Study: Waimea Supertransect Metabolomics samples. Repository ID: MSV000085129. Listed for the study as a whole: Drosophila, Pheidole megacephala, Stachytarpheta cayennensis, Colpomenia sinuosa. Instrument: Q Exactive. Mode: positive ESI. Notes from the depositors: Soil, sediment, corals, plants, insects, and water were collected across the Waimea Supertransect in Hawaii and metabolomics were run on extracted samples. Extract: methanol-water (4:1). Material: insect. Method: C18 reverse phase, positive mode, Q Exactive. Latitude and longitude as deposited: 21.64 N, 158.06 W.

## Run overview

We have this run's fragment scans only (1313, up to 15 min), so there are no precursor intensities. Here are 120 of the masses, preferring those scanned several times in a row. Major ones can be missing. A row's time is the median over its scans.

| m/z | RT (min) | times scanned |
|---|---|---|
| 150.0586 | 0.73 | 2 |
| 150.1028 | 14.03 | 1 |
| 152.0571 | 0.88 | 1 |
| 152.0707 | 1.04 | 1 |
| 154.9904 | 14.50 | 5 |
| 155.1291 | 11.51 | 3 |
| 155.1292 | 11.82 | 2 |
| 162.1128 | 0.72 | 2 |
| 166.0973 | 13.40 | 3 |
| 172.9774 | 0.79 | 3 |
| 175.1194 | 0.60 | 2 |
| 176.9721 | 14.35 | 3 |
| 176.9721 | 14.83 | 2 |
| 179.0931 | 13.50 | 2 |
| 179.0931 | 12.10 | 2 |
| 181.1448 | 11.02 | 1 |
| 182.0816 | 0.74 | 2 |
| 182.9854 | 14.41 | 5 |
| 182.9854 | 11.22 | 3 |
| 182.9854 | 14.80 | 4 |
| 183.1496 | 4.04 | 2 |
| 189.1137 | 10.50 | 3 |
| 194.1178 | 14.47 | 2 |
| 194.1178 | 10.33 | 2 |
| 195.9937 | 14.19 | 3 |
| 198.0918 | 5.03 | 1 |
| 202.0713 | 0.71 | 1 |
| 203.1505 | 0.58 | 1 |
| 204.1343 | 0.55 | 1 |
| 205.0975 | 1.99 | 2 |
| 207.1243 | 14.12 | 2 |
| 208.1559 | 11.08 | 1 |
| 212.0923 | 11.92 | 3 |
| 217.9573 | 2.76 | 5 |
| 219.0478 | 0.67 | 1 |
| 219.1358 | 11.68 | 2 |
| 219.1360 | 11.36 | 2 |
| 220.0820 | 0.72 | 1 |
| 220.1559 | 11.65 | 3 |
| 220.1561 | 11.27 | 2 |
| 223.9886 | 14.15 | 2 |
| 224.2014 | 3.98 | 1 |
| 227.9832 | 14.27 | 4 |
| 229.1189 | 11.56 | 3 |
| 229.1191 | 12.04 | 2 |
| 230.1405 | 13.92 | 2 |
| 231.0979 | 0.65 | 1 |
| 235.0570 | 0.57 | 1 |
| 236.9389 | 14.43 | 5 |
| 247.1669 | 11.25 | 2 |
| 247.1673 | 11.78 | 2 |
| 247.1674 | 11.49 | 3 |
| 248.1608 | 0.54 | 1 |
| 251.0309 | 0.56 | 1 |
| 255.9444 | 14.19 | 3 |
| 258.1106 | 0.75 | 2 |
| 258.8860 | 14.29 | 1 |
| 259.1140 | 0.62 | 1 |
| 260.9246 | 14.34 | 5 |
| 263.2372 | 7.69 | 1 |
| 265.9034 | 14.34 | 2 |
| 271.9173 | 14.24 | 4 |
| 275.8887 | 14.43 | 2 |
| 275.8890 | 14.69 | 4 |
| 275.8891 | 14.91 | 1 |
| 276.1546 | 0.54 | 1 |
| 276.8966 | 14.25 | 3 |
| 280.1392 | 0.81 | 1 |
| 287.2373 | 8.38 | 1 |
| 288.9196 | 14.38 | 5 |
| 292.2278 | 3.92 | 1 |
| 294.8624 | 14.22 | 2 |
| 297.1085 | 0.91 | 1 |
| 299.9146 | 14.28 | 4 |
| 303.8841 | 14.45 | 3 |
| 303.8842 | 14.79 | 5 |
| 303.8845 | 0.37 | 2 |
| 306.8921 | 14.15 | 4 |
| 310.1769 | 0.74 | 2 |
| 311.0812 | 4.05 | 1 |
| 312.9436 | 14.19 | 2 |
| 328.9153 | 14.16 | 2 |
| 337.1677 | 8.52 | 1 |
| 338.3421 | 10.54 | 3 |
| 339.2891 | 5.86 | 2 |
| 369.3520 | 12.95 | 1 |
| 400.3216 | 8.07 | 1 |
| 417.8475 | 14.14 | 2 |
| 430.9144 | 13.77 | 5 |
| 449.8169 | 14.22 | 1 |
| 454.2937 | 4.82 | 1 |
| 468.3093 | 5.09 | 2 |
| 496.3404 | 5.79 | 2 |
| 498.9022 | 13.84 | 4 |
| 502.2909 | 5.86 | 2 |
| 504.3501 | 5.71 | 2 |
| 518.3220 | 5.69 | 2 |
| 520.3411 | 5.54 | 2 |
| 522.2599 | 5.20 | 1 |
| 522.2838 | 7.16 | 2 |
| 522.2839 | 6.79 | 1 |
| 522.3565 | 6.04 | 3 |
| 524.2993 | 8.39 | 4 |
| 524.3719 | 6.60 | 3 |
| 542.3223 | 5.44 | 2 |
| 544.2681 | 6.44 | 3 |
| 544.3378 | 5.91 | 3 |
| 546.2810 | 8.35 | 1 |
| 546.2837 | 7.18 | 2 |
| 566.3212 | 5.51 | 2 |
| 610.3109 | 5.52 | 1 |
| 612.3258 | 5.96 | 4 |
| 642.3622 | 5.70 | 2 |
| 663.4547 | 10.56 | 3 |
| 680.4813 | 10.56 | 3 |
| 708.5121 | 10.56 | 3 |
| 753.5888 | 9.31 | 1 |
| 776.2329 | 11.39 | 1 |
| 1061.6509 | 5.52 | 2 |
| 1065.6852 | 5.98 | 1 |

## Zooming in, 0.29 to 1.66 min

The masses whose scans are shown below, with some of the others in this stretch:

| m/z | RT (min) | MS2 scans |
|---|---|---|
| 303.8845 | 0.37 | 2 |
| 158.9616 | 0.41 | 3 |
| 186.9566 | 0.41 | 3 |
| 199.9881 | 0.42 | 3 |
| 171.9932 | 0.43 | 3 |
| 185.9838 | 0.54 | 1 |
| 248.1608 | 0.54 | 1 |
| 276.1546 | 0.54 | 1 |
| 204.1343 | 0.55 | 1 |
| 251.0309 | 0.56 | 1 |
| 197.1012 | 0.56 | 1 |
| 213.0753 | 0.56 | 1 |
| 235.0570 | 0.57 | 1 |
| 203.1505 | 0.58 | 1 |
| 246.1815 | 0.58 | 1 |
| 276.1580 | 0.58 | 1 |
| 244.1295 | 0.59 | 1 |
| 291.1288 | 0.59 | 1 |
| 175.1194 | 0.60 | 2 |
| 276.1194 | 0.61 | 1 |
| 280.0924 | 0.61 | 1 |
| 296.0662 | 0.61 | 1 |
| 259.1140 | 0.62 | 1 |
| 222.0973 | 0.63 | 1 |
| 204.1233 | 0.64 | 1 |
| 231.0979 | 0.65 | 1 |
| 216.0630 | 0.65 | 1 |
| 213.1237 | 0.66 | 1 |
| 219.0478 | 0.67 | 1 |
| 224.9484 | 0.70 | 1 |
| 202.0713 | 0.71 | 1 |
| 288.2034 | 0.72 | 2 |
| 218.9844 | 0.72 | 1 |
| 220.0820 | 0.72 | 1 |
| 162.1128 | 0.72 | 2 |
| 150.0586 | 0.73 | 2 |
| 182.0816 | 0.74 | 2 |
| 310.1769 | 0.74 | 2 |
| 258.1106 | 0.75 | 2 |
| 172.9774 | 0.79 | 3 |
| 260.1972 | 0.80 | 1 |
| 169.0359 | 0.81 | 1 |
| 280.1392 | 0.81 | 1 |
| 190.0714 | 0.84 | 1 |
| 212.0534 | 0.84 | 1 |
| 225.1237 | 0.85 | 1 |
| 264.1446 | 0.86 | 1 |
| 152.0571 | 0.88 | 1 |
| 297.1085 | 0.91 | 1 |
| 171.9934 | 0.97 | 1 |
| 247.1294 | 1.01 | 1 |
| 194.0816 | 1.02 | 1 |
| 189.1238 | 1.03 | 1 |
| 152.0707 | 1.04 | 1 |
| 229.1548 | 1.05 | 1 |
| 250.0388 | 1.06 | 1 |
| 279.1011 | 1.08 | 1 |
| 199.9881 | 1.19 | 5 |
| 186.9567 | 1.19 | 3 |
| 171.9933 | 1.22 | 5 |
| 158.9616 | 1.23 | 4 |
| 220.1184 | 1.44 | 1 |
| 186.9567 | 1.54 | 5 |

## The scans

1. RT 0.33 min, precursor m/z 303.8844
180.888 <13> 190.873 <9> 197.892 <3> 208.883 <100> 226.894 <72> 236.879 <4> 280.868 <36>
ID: Likely inorganic or metal-containing ion.

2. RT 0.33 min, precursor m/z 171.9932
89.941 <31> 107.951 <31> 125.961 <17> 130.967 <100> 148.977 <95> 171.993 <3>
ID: Likely inorganic or metal-containing ion.

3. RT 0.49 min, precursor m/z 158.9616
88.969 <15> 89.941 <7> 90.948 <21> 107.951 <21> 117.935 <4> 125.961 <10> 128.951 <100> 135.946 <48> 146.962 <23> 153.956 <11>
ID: Likely salt cluster ion.

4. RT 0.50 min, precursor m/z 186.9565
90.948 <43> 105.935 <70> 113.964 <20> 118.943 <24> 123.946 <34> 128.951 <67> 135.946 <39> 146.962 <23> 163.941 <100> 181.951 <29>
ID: Likely inorganic or metal-containing ion.

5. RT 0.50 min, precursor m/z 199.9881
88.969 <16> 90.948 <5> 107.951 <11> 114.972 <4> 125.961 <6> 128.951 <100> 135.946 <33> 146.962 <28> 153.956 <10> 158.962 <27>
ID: Likely inorganic or metal-containing ion.

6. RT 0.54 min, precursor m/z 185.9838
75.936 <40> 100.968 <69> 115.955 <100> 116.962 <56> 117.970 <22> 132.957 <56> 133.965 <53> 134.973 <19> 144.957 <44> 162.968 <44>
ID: Likely inorganic or metal-containing ion.

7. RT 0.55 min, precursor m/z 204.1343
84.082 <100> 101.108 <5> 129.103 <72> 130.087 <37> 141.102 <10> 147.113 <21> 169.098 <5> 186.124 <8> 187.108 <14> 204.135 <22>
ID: [M+H]+ of C8H17N3O3; a weak lead is GK dipeptide, NCCCCC(NC(=O)CN)C(=O)O or something close to it. Class: Carboxylic acids and derivatives.
Annotated peaks:
  204.135: precursor
  187.108: C8H15N2O3+ (NH3 lost)
  186.124: C8H16N3O2+ (H2O lost)
  169.098: C8H13N2O2+ (H2O + NH3 lost)
  147.113: C6H15N2O2+ (C2H3NO lost)
  141.102: C7H13N2O+ (CH5NO2 lost)
  130.087: C6H12NO2+ (C2H6N2O lost)
  129.103: C6H13N2O+ (C2H5NO2 lost)
  101.108: C5H13N2+ (C3H5NO3 lost)
  84.082: C5H10N+ (C3H8N2O3 lost)

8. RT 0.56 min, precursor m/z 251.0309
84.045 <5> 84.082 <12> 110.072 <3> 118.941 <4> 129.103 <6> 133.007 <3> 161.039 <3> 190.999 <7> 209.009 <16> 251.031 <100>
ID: Ranked ion formulas (unconfirmed): C11H11N2OS2+ 0.38.

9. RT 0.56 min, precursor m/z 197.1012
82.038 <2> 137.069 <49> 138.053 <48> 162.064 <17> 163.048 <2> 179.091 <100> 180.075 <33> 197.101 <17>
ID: Neutral formula C6H14N4O2 ([M+Na]+); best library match Arginine, SMILES N=C(N)NCCCC(N)C(=O)O.
Annotated peaks:
  197.101: precursor
  180.075: C6H11N3NaO2+ (NH3 lost)
  179.091: C6H12N4NaO+ (H2O lost)
  138.053: C5H9NNaO2+ (CH5N3 lost)
  137.069: C5H10N2NaO+ (CH4N2O lost)

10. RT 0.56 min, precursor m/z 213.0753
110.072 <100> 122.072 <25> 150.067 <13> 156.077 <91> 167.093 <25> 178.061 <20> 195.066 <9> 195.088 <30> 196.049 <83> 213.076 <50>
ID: Elutes with scan 9, and together they fit one molecule, C6H14N4O2, as [M+Na]+ there and [M+K]+ here. So this ion is probably C6H14KN4O2+.
Annotated peaks:
  213.076: precursor
  196.049: C6H11KN3O2+ (NH3 lost)
  195.066: C6H12KN4O+ (H2O lost)
  156.077: C6H10N3O2+
  122.072: C6H8N3+
  110.072: C5H8N3+

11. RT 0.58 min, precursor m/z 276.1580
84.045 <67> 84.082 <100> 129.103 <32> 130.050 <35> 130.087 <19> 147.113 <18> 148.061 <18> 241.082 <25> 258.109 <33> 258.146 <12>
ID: Small ions: 130.087 C6H12NO2+, 130.050 C5H8NO3+, 129.103 C6H13N2O+, 84.082 C5H10N+, 84.045 C4H6NO+.

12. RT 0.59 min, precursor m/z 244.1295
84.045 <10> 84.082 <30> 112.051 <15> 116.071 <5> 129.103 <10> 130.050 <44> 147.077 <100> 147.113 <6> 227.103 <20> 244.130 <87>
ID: Likely Pro-Gln, NC(=O)CCC(NC(=O)C1CCCN1)C(=O)O or a close isomer (C10H17N3O4, [M+H]+). Class: Carboxylic acids and derivatives.
Annotated peaks:
  244.130: precursor
  227.103: C10H15N2O4+ (NH3 lost)
  147.113: C6H15N2O2+ (C4H3NO2 lost)
  147.077: C5H11N2O3+ (C5H7NO lost)
  130.050: C5H8NO3+ (C5H10N2O lost)
  129.103: C6H13N2O+ (C4H5NO3 lost)
  116.071: C5H10NO2+ (C5H8N2O2 lost)
  112.051: C4H6N3O+ (C6H12O3 lost)
  84.082: C5H10N+ (C5H8N2O4 lost)
  84.045: C4H6NO+ (C6H12N2O3 lost)

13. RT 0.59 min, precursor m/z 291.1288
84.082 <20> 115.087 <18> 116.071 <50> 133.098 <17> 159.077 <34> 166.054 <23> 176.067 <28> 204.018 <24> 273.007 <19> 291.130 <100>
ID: Small ions: 159.077 C6H11N2O3+, 133.098 C5H13N2O2+, 116.071 C5H10NO2+, 115.087 C5H11N2O+, 84.082 C5H10N+.

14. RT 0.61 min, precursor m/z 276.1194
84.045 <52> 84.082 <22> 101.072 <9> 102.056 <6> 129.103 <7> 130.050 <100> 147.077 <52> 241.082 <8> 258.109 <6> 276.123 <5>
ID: Ion formula C10H18N3O6+; adduct and structure open. Class: Carboxylic acids and derivatives.
Annotated peaks:
  276.123: precursor
  258.109: C10H16N3O5+ (H2O lost)
  241.082: C10H13N2O5+ (H2O + NH3 lost)
  147.077: C5H11N2O3+ (C5H7NO3 lost)
  130.050: C5H8NO3+ (C5H10N2O3 lost)
  129.103: C6H13N2O+ (C4H5NO5 lost)
  102.056: C4H8NO2+ (C6H10N2O4 lost)
  101.072: C4H9N2O+ (C6H9NO5 lost)
  84.082: C5H10N+ (C5H8N2O6 lost)
  84.045: C4H6NO+ (C6H12N2O5 lost)

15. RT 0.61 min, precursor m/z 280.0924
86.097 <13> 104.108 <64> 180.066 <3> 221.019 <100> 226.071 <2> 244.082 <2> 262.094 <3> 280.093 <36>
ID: [M+Na]+ of C8H20NO6P: Glycero-3-phosphocholine, C[N+](C)(C)CCOP(=O)([O-])OCC(O)CO. Class: Glycerophospholipids.
Structure candidates for C8H20NO6P [M+Na]+, most likely first:
  0.98 Glycero-3-phosphocholine, C[N+](C)(C)CCOP(=O)([O-])OCC(O)CO
  0.02 something else
Annotated peaks:
  280.093: precursor
  221.019: C5H11NaO6P+ (piece *CCOP(=O)([O-])OCC(O)CO)
  104.108: C5H14NO+ choline
  86.097: C5H12N+ (C3H8NaO6P lost)

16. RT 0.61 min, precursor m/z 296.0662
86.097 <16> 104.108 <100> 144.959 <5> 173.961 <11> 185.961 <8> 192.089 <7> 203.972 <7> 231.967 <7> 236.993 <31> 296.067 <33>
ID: Appears at about the same time as scan 15, and the two masses fit one molecule, C8H20NO6P, as [M+Na]+ there and [M+K]+ here. [M+K]+ of C8H20NO6P, probably Glycero-3-phosphocholine, C[N+](C)(C)CCOP(=O)([O-])OCC(O)CO. Class: Glycerophospholipids. Another ion of the same compound would help confirm this.
Annotated peaks:
  296.067: precursor
  236.993: C5H11KO6P+ (piece *CCOP(=O)([O-])OCC(O)CO)
  104.108: C5H14NO+ choline
  86.097: C5H12N+

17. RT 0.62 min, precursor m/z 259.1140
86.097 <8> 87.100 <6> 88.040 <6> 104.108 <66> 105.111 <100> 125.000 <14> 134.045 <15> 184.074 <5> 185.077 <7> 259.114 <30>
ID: Ion formula C8H21NO6P+; adduct and structure open. What was isolated is the M+1 isotope of that ion.

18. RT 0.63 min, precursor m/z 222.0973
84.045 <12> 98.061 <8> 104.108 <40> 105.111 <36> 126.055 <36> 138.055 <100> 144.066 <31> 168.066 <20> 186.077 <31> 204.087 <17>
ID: Likely formula C8H15NO6 ([M+H]+, ion C8H16NO6+).
Structure candidates for C8H15NO6 [M+H]+, most likely first:
  0.19 N-Acetyl-D-Mannosamine, CC(=O)NC(C=O)C(O)C(O)C(O)CO
  0.11 N-acetylglucosamine, CC(=O)NC1C(O)OC(CO)C(O)C1O
  0.05 CN(C=O)C1C(O)OC(CO)C(O)C1O
  0.65 something else
Annotated peaks:
  204.087: C8H14NO5+ (H2O lost)
  186.077: C8H12NO4+ (2 H2O lost)
  168.066: C8H10NO3+ (3 H2O lost)
  144.066: C6H10NO3+ (C2H6O3 lost)
  138.055: C7H8NO2+
  126.055: C6H8NO2+
  104.108: C5H14NO+ (C3H2O5 lost)
  98.061: C5H8NO+ (C3H8O5 lost)
  84.045: C4H6NO+ (C4H10O5 lost)

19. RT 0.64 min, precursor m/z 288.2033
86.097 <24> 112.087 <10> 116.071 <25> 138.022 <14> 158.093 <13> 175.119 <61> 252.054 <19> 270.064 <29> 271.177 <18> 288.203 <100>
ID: Likely formula C12H25N5O3 ([M+H]+, ion C12H26N5O3+). Class: Carboxylic acids and derivatives.
Structure candidates for C12H25N5O3 [M+H]+, most likely first:
  0.24 LR dipeptide, CC(C)CC(N)C(=O)NC(CCCN=C(N)N)C(=O)O
  0.13 isoleucylarginine, CCC(C)C(N)C(=O)NC(CCCN=C(N)N)C(=O)O
  0.63 something else
Annotated peaks:
  288.203: precursor
  271.177: C12H23N4O3+ (NH3 lost)
  175.119: C6H15N4O2+ (C6H11NO lost)
  158.093: C6H12N3O2+ (C6H14N2O lost)
  116.071: C5H10NO2+ (C7H16N4O lost)
  112.087: C5H10N3+ (C7H16N2O3 lost)
  86.097: C5H12N+

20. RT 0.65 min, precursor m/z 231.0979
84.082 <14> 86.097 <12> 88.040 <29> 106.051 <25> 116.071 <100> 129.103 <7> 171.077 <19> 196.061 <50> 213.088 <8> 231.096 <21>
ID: [M+H]+ of C9H14N2O5; a weak lead is Aspartyl-proline, NC(CC(=O)O)C(=O)N1CCCC1C(=O)O or something close to it. Class: Carboxylic acids and derivatives.
Annotated peaks:
  231.096: precursor
  213.088: C9H13N2O4+ (H2O lost)
  196.061: C9H10NO4+ (H2O + NH3 lost)
  171.077: C7H11N2O3+ (C2H4O2 lost)
  129.103: C6H13N2O+ (C3H2O4 lost)
  116.071: C5H10NO2+ (C4H5NO3 lost)
  106.051: C3H8NO3+ (C6H7NO2 lost)
  88.040: C3H6NO2+ (C6H9NO3 lost)
  86.097: C5H12N+ (C4H3NO5 lost)
  84.082: C5H10N+ (C4H5NO5 lost)

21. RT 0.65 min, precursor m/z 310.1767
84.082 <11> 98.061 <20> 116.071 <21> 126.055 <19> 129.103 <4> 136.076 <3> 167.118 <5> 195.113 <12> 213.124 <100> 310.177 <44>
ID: Likely Pro-Pro-Pro, O=C(O)C1CCCN1C(=O)C1CCCN1C(=O)C1CCCN1 or a close isomer (C15H23N3O4, [M+H]+). Class: Polypeptides.
Annotated peaks:
  310.177: precursor
  213.124: C10H17N2O3+ (C5H7NO lost)
  195.113: C10H15N2O2+ (C5H9NO2 lost)
  167.118: C9H15N2O+ (C6H9NO3 lost)
  129.103: C6H13N2O+ (C9H11NO3 lost)
  126.055: C6H8NO2+ (C9H16N2O2 lost)
  116.071: C5H10NO2+ (C10H14N2O2 lost)
  98.061: C5H8NO+
  84.082: C5H10N+

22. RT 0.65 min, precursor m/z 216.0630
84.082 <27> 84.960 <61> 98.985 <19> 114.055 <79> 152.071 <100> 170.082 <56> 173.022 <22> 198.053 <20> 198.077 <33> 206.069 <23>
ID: Ion formula C5H15NO6P+; adduct and structure open. This scan alone may not settle the call. Much of the strong signal is not assigned to this ion.

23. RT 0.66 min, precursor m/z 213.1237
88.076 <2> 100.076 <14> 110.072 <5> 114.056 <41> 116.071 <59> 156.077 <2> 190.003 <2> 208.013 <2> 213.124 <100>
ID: Likely formula C10H16N2O3 ([M+H]+, ion C10H17N2O3+). Class: Carboxylic acids and derivatives.
Structure candidates for C10H16N2O3 [M+H]+, most likely first:
  0.11 Pro-Pro, O=C(O)C1CCCN1C(=O)C1CCCN1
  0.89 something else
Annotated peaks:
  213.124: precursor
  116.071: C5H10NO2+ (C5H7NO lost)
  114.056: C5H8NO2+ (C5H9NO lost)
  100.076: C5H10NO+ (C5H7NO2 lost)

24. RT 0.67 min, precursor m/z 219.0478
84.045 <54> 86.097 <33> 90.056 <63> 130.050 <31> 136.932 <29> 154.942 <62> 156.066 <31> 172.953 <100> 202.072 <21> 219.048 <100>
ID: Likely inorganic or metal-containing ion. This scan alone may not settle the call.

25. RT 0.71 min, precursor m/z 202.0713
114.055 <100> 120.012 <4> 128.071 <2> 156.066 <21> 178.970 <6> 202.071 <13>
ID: Ion formula C8H12NO5+; adduct and structure open.
Annotated peaks:
  202.071: precursor
  156.066: C7H10NO3+ (CH2O2 lost)
  114.055: C5H8NO2+ (C3H4O3 lost)

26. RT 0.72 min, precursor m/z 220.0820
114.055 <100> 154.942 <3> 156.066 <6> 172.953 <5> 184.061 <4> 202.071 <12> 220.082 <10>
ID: [M+H]+ of C8H13NO6, probably 2-(1-carboxyethylamino)pentanedioic acid, CC(NC(CCC(=O)O)C(=O)O)C(=O)O.
Structure candidates for C8H13NO6 [M+H]+, most likely first:
  0.82 2-(1-carboxyethylamino)pentanedioic acid, CC(NC(CCC(=O)O)C(=O)O)C(=O)O
  0.03 2-(1-carboxypropylamino)butanedioic acid, CCC(NC(CC(=O)O)C(=O)O)C(=O)O
  0.15 something else
Annotated peaks:
  220.082: precursor
  202.071: C8H12NO5+ (H2O lost)
  184.061: C8H10NO4+ (2 H2O lost)
  156.066: C7H10NO3+ (CH2O2 + H2O lost)
  114.055: C5H8NO2+ (C3H6O4 lost)

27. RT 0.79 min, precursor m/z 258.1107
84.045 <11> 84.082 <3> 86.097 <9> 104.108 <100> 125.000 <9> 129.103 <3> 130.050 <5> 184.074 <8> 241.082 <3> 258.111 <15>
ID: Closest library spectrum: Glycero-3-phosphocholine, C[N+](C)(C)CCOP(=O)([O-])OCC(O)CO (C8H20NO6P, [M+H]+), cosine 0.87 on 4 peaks; too weak to name it. Ranked ion formulas (unconfirmed): C8H21NO6P+ 0.80; C10H21KNO4+ 0.10. If right, neutral C8H20NO6P, [M+H]+. Assuming C8H21NO6P+: peaks explained: 184.074 C5H15NO4P+, 130.050 C5H8NO3+, 125.000 C2H6O4P+, 104.108 C5H14NO+, 86.097 C5H12N+, 84.045 C4H6NO+.

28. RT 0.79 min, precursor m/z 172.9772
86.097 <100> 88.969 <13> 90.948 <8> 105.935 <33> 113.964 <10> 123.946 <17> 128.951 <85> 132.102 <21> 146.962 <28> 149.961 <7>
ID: Likely inorganic or metal-containing ion.

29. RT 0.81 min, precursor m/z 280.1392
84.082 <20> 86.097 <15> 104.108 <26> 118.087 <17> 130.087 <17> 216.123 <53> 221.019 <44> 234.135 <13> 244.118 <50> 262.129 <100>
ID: Likely formula C11H21NO7 ([M+H]+, ion C11H22NO7+). Class: Carboxylic acids and derivatives.
Structure candidates for C11H21NO7 [M+H]+, most likely first:
  0.12 CC(C)C(NCC(=O)C(O)C(O)C(O)CO)C(=O)O
  0.08 N-(1-Deoxy-1-fructosyl)valine, CC(C)C(NCC1(O)OC(CO)C(O)C1O)C(=O)O
  0.06 N-(1-deoxy-fructopyranos-1-yl)-valine betaine, CC(C)C(NCC1(O)OCC(O)C(O)C1O)C(=O)O
  0.05 CC(C)C(NC(C=O)C(O)C(O)C(O)CO)C(=O)O
  0.69 something else
Annotated peaks:
  262.129: C11H20NO6+ (H2O lost)
  244.118: C11H18NO5+ (2 H2O lost)
  234.135: C10H20NO5+ (CH2O2 lost)
  216.123: C10H18NO4+ (CH2O2 + H2O lost)
  130.087: C6H12NO2+ (C5H10O5 lost)
  118.087: C5H12NO2+ (C6H10O5 lost)
  104.108: C5H14NO+ (C6H8O6 lost)
  86.097: C5H12N+ (C6H10O7 lost)
  84.082: C5H10N+ (C6H12O7 lost)

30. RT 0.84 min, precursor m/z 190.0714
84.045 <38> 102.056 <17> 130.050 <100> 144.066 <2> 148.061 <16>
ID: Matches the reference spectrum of N-acetyl-dl-glutamic acid. Formula C7H11NO5, ion [M+H]+, structure CC(O)=NC(CCC(=O)O)C(=O)O.
Annotated peaks:
  148.061: C5H10NO4+ (C2H2O lost)
  144.066: C6H10NO3+ (CH2O2 lost)
  130.050: C5H8NO3+ (piece *CC(N=C(C)O)C(=O)O)
  102.056: C4H8NO2+ (C3H4O3 lost)
  84.045: C4H6NO+ (C3H6O4 lost)

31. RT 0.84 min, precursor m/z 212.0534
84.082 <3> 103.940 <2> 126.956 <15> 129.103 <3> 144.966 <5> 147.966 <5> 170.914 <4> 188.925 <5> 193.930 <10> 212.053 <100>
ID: Comes out with scan 30, and together they fit one molecule, C7H11NO5, as [M+H]+ there and [M+Na]+ here. So this ion is probably C7H11NNaO5+.

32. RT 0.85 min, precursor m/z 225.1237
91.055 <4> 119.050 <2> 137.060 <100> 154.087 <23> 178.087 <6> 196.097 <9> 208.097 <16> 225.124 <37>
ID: [M+H]+ of C11H16N2O3; best candidate, uncertain: NCCC(=O)NCCc1ccc(O)c(O)c1.
Structure candidates, most likely first:
  0.70 NCCC(=O)NCCc1ccc(O)c(O)c1 as [M+H]+
  0.06 N-[2-(3,4-dihydroxyphenyl)ethyl]prop-2-enamide, C=CC(=O)NCCc1ccc(O)c(O)c1 as [M+NH4]+
  0.24 something else
Annotated peaks:
  225.124: precursor
  208.097: C11H14NO3+ (NH3 lost)
  196.097: C10H14NO3+ (CH3N lost)
  178.087: C10H12NO2+ (CH5NO lost)
  154.087: C8H12NO2+ (C3H5NO lost)
  137.060: C8H9O2+ (C3H8N2O lost)

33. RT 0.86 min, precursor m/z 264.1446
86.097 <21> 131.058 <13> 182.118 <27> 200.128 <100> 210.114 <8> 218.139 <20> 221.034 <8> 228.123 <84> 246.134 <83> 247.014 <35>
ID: Level 3: related to the [M+H]+ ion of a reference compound, CC(C)CC(NC(C=O)C(O)C(O)C(O)CO)C(=O)O, with -CH2O (-30.0106 Da). (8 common, 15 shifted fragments) Likely C11H21NO6, observed as [M+H]+. The scaffold is a hypothesis.
Annotated peaks:
  246.134: C11H20NO5+ (H2O lost)
  228.123: C11H18NO4+ (2 H2O lost)
  218.139: C10H20NO4+ (CH2O2 lost)
  210.114: C11H16NO3+ (3 H2O lost)
  200.128: C10H18NO3+ (CH2O2 + H2O lost)
  182.118: C10H16NO2+
  86.097: C5H12N+ (C6H10O6 lost)

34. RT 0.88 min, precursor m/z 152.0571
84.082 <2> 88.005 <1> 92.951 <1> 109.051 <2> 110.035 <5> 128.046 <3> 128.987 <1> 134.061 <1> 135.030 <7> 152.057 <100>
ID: Ion formula C5H6N5O+; adduct and structure open. Class: Imidazopyrimidines.
Annotated peaks:
  152.057: precursor
  135.030: C5H3N4O+ (NH3 lost)
  110.035: C4H4N3O+ (CH2N2 lost)
  109.051: C4H5N4+ (HNCO lost)

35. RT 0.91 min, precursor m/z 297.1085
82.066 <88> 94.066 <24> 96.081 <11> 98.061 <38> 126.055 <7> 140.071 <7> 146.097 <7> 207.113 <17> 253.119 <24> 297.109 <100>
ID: [M+H]+ of C13H16N2O6; a weak lead is Aspartyltyrosine, NC(CC(=O)O)C(=O)NC(Cc1ccc(O)cc1)C(=O)O or something close to it. Class: Carboxylic acids and derivatives. This scan alone may not settle the call.
Annotated peaks:
  297.109: precursor
  253.119: C12H17N2O4+ (CO2 lost)
  207.113: C11H15N2O2+ (C2H2O4 lost)
  146.097: C10H12N+ (C3H5NO6 lost)
  140.071: C7H10NO2+ (C6H7NO4 lost)
  126.055: C6H8NO2+ (C7H9NO4 lost)
  98.061: C5H8NO+ (C8H9NO5 lost)
  96.081: C6H10N+
  94.066: C6H8N+
  82.066: C5H8N+

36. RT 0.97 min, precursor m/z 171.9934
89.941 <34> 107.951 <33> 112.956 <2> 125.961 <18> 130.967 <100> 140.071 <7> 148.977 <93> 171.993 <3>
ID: Likely inorganic or metal-containing ion.

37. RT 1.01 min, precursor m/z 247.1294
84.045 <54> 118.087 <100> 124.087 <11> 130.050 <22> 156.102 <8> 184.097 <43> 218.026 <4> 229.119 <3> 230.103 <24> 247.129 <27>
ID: [M+H]+ of C10H18N2O5, probably gamma-glutamylvaline, CC(C)C(NC(=O)CCC(N)C(=O)O)C(=O)O. Class: Carboxylic acids and derivatives.
Structure candidates for C10H18N2O5 [M+H]+, most likely first:
  0.72 gamma-glutamylvaline, CC(C)C(NC(=O)CCC(N)C(=O)O)C(=O)O
  0.08 2-amino-5-[[(1S)-1-carboxybutyl]amino]-5-oxopentanoic acid, CCCC(NC(=O)CCC(N)C(=O)O)C(=O)O
  0.20 something else
Annotated peaks:
  247.129: precursor
  230.103: C10H16NO5+ (NH3 lost)
  184.097: C9H14NO3+ (CH5NO2 lost)
  156.102: C8H14NO2+ (C2H5NO3 lost)
  130.050: C5H8NO3+ (piece *C(=O)CCC(N)C(=O)O)
  118.087: C5H12NO2+ (piece *NC(C(=O)O)C(C)C)
  84.045: C4H6NO+ (C6H13NO4 lost)

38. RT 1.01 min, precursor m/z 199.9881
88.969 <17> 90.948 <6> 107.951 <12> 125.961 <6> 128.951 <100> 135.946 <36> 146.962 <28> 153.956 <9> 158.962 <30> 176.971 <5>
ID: Likely inorganic or metal-containing ion.

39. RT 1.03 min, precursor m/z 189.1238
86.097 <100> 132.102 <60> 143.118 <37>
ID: Likely formula C8H16N2O3 ([M+H]+, ion C8H17N2O3+). Class: Carboxylic acids and derivatives.
Structure candidates for C8H16N2O3 [M+H]+, most likely first:
  0.16 Gly-Ile, CCC(C)C(NC(=O)CN)C(=O)O
  0.12 Gly-Leu, CC(C)CC(NC(=O)CN)C(=O)O
  0.72 something else
Annotated peaks:
  143.118: C7H15N2O+ (CH2O2 lost)
  132.102: C6H14NO2+ (C2H3NO lost)
  86.097: C5H12N+ (C3H5NO3 lost)

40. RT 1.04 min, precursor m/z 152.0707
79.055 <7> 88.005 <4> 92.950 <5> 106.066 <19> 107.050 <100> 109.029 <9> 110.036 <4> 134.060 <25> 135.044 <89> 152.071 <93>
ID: Ion formula C8H10NO2+; adduct and structure open.
Annotated peaks:
  152.071: precursor
  135.044: C8H7O2+ (NH3 lost)
  134.060: C8H8NO+ (H2O lost)
  109.029: C6H5O2+ (C2H5N lost)
  107.050: C7H7O+ (CH3NO lost)
  106.066: C7H8N+ (CH2O2 lost)
  79.055: C6H7+ (C2H3NO2 lost)

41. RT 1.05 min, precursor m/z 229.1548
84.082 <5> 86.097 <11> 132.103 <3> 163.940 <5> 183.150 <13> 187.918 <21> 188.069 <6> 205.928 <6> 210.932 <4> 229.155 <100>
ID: Tentative composition C11H21N2O3+.

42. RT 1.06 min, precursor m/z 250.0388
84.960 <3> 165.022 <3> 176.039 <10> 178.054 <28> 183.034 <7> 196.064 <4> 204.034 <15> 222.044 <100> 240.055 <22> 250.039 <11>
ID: Probably not a sample metabolite as such: calcium adduct ion, CaC10H12NO4+.

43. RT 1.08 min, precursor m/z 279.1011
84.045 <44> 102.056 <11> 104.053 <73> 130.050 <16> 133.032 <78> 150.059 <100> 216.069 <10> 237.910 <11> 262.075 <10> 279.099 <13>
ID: C10H18N2O5S, seen as [M+H]+. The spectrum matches gamma-Glutamylmethionine, CSCCC(NC(=O)CCC(N)C(=O)O)C(=O)O (MSI level 2). Class: Organic acids and derivatives > Carboxylic acids and derivatives.
Annotated peaks:
  279.099: precursor
  216.069: C9H14NO3S+ (CH5NO2 lost)
  150.059: C5H12NO2S+ (piece *NC(CCSC)C(=O)O)
  133.032: C5H9O2S+ (piece *C(CCSC)C(=O)O)
  130.050: C5H8NO3+ (piece *C(=O)CCC(N)C(=O)O)
  104.053: C4H10NS+ (C6H9NO5 lost)
  102.056: C4H8NO2+ (piece *CCC(N)C(=O)O)
  84.045: C4H6NO+ (C6H13NO4S lost)

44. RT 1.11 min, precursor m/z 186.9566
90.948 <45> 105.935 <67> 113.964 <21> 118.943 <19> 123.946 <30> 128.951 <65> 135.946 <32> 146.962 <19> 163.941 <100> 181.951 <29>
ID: Likely inorganic or metal-containing ion.

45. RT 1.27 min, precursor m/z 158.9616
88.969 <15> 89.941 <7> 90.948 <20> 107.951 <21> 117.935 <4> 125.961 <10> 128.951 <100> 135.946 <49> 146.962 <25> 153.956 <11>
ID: Likely salt cluster ion.

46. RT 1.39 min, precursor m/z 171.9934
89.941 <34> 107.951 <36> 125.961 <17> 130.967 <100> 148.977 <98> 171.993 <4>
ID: Likely inorganic or metal-containing ion.

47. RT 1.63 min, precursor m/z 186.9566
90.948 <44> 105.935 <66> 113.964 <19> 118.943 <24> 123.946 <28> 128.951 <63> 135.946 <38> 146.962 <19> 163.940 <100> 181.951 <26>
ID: Likely inorganic or metal-containing ion.

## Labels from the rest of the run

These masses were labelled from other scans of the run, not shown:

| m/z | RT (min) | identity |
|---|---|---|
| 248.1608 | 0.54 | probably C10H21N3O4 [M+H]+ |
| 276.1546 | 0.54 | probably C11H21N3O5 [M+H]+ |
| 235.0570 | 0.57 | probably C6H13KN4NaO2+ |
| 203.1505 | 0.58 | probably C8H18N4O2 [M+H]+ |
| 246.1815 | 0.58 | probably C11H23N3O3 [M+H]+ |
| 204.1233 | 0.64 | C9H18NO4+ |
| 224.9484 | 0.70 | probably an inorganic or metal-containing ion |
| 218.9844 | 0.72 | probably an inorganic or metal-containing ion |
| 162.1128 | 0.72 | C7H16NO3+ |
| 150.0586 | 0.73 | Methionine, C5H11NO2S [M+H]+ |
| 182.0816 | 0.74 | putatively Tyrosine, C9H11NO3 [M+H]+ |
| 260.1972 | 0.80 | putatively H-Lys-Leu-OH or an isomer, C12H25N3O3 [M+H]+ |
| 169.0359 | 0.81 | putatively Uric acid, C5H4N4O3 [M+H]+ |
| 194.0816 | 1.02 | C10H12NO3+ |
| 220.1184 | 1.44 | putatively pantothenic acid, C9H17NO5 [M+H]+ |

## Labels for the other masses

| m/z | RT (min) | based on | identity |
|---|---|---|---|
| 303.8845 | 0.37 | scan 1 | probably an inorganic or metal-containing ion |
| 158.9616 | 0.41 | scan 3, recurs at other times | probably a salt cluster ion (perhaps background, or a peak's tail) |
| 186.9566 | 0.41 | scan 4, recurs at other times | probably an inorganic or metal-containing ion (perhaps background, or a peak's tail) |
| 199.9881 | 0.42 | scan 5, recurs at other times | probably an inorganic or metal-containing ion (perhaps background, or a peak's tail) |
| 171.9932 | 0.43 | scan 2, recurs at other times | probably an inorganic or metal-containing ion (perhaps background, or a peak's tail) |
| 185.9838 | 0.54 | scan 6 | probably an inorganic or metal-containing ion |
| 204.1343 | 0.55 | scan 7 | tentatively GK dipeptide or an isomer, C8H17N3O3 [M+H]+ |
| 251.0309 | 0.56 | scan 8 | no label |
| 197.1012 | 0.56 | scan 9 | putatively Arginine, C6H14N4O2 [M+Na]+ |
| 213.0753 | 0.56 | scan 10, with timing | probably [M+K]+ of the molecule that gives 197.1012 (putatively Arginine) |
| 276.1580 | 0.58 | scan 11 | no label |
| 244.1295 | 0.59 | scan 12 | likely Pro-Gln or an isomer, C10H17N3O4 [M+H]+ |
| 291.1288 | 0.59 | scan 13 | no label |
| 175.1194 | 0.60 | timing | probably [M+H]+ of the molecule that gives 197.1012 (putatively Arginine) |
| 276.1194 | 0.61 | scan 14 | C10H18N3O6+ |
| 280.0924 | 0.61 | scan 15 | Glycero-3-phosphocholine, C8H20NO6P [M+Na]+ |
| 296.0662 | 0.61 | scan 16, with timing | probably [M+K]+ of the molecule that gives 280.0924 (Glycero-3-phosphocholine) |
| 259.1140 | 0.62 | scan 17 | perhaps an isotope peak of C8H21NO6P+ |
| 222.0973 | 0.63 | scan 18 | probably C8H15NO6 [M+H]+ |
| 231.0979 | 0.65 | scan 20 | tentatively Aspartyl-proline or an isomer, C9H14N2O5 [M+H]+ |
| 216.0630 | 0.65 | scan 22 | probably C5H15NO6P+ (the spectrum may be mixed) |
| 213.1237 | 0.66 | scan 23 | probably C10H16N2O3 [M+H]+ |
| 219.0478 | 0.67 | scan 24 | probably an inorganic or metal-containing ion |
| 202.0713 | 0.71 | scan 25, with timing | probably [M+H-H2O]+ of the molecule that gives 220.0820 (likely 2-(1-carboxyethylamino)pentanedioic acid) |
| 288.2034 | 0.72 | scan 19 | probably C12H25N5O3 [M+H]+ |
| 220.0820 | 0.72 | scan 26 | likely 2-(1-carboxyethylamino)pentanedioic acid, C8H13NO6 [M+H]+ |
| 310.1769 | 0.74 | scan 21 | likely Pro-Pro-Pro or an isomer, C15H23N3O4 [M+H]+ |
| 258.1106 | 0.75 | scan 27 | no label |
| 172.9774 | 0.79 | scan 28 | probably an inorganic or metal-containing ion |
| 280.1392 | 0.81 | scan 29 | probably C11H21NO7 [M+H]+ |
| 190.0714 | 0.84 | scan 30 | putatively N-acetyl-dl-glutamic acid, C7H11NO5 [M+H]+ |
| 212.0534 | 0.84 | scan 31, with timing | probably [M+Na]+ of the molecule that gives 190.0714 (putatively N-acetyl-dl-glutamic acid) |
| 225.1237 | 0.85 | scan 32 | tentatively NCCC(=O)NCCc1ccc(O)c(O)c1, C11H16N2O3 [M+H]+ |
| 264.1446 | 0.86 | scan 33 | probably C11H21NO6 [M+H]+ |
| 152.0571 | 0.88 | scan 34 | C5H6N5O+ |
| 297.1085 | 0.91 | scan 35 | tentatively Aspartyltyrosine or an isomer, C13H16N2O6 [M+H]+ |
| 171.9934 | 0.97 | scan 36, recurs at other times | probably an inorganic or metal-containing ion (perhaps background, or a peak's tail) |
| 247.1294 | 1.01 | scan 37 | likely gamma-glutamylvaline, C10H18N2O5 [M+H]+ |
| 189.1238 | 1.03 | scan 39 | probably C8H16N2O3 [M+H]+ |
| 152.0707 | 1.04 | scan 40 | C8H10NO2+ |
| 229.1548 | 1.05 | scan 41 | tentatively C11H21N2O3+ |
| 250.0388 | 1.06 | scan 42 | probably a calcium adduct ion |
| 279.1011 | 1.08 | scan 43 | putatively gamma-Glutamylmethionine, C10H18N2O5S [M+H]+ |
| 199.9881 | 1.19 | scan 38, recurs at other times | probably an inorganic or metal-containing ion (perhaps background, or a peak's tail) |
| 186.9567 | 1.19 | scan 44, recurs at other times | probably an inorganic or metal-containing ion (perhaps background, or a peak's tail) |
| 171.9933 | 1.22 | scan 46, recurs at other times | probably an inorganic or metal-containing ion (perhaps background, or a peak's tail) |
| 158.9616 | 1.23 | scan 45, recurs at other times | probably a salt cluster ion (perhaps background, or a peak's tail) |
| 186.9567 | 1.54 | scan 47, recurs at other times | probably an inorganic or metal-containing ion (perhaps background, or a peak's tail) |

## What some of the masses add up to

- At 0.56 min, 3 masses probably come from one molecule, putatively Arginine (C6H14N4O2): 197.1012 [M+Na]+, 175.1194 [M+H]+ and 213.0753 [M+K]+.
- At 0.61 min, 2 masses probably come from one molecule, Glycero-3-phosphocholine (C8H20NO6P): 280.0924 [M+Na]+ and 296.0662 [M+K]+.
- At 0.72 min, 2 masses probably come from one molecule, likely 2-(1-carboxyethylamino)pentanedioic acid (C8H13NO6): 220.0820 [M+H]+ and 202.0713 [M+H-H2O]+.
- At 0.84 min, 2 masses probably come from one molecule, putatively N-acetyl-dl-glutamic acid (C7H11NO5): 190.0714 [M+H]+ and 212.0534 [M+Na]+.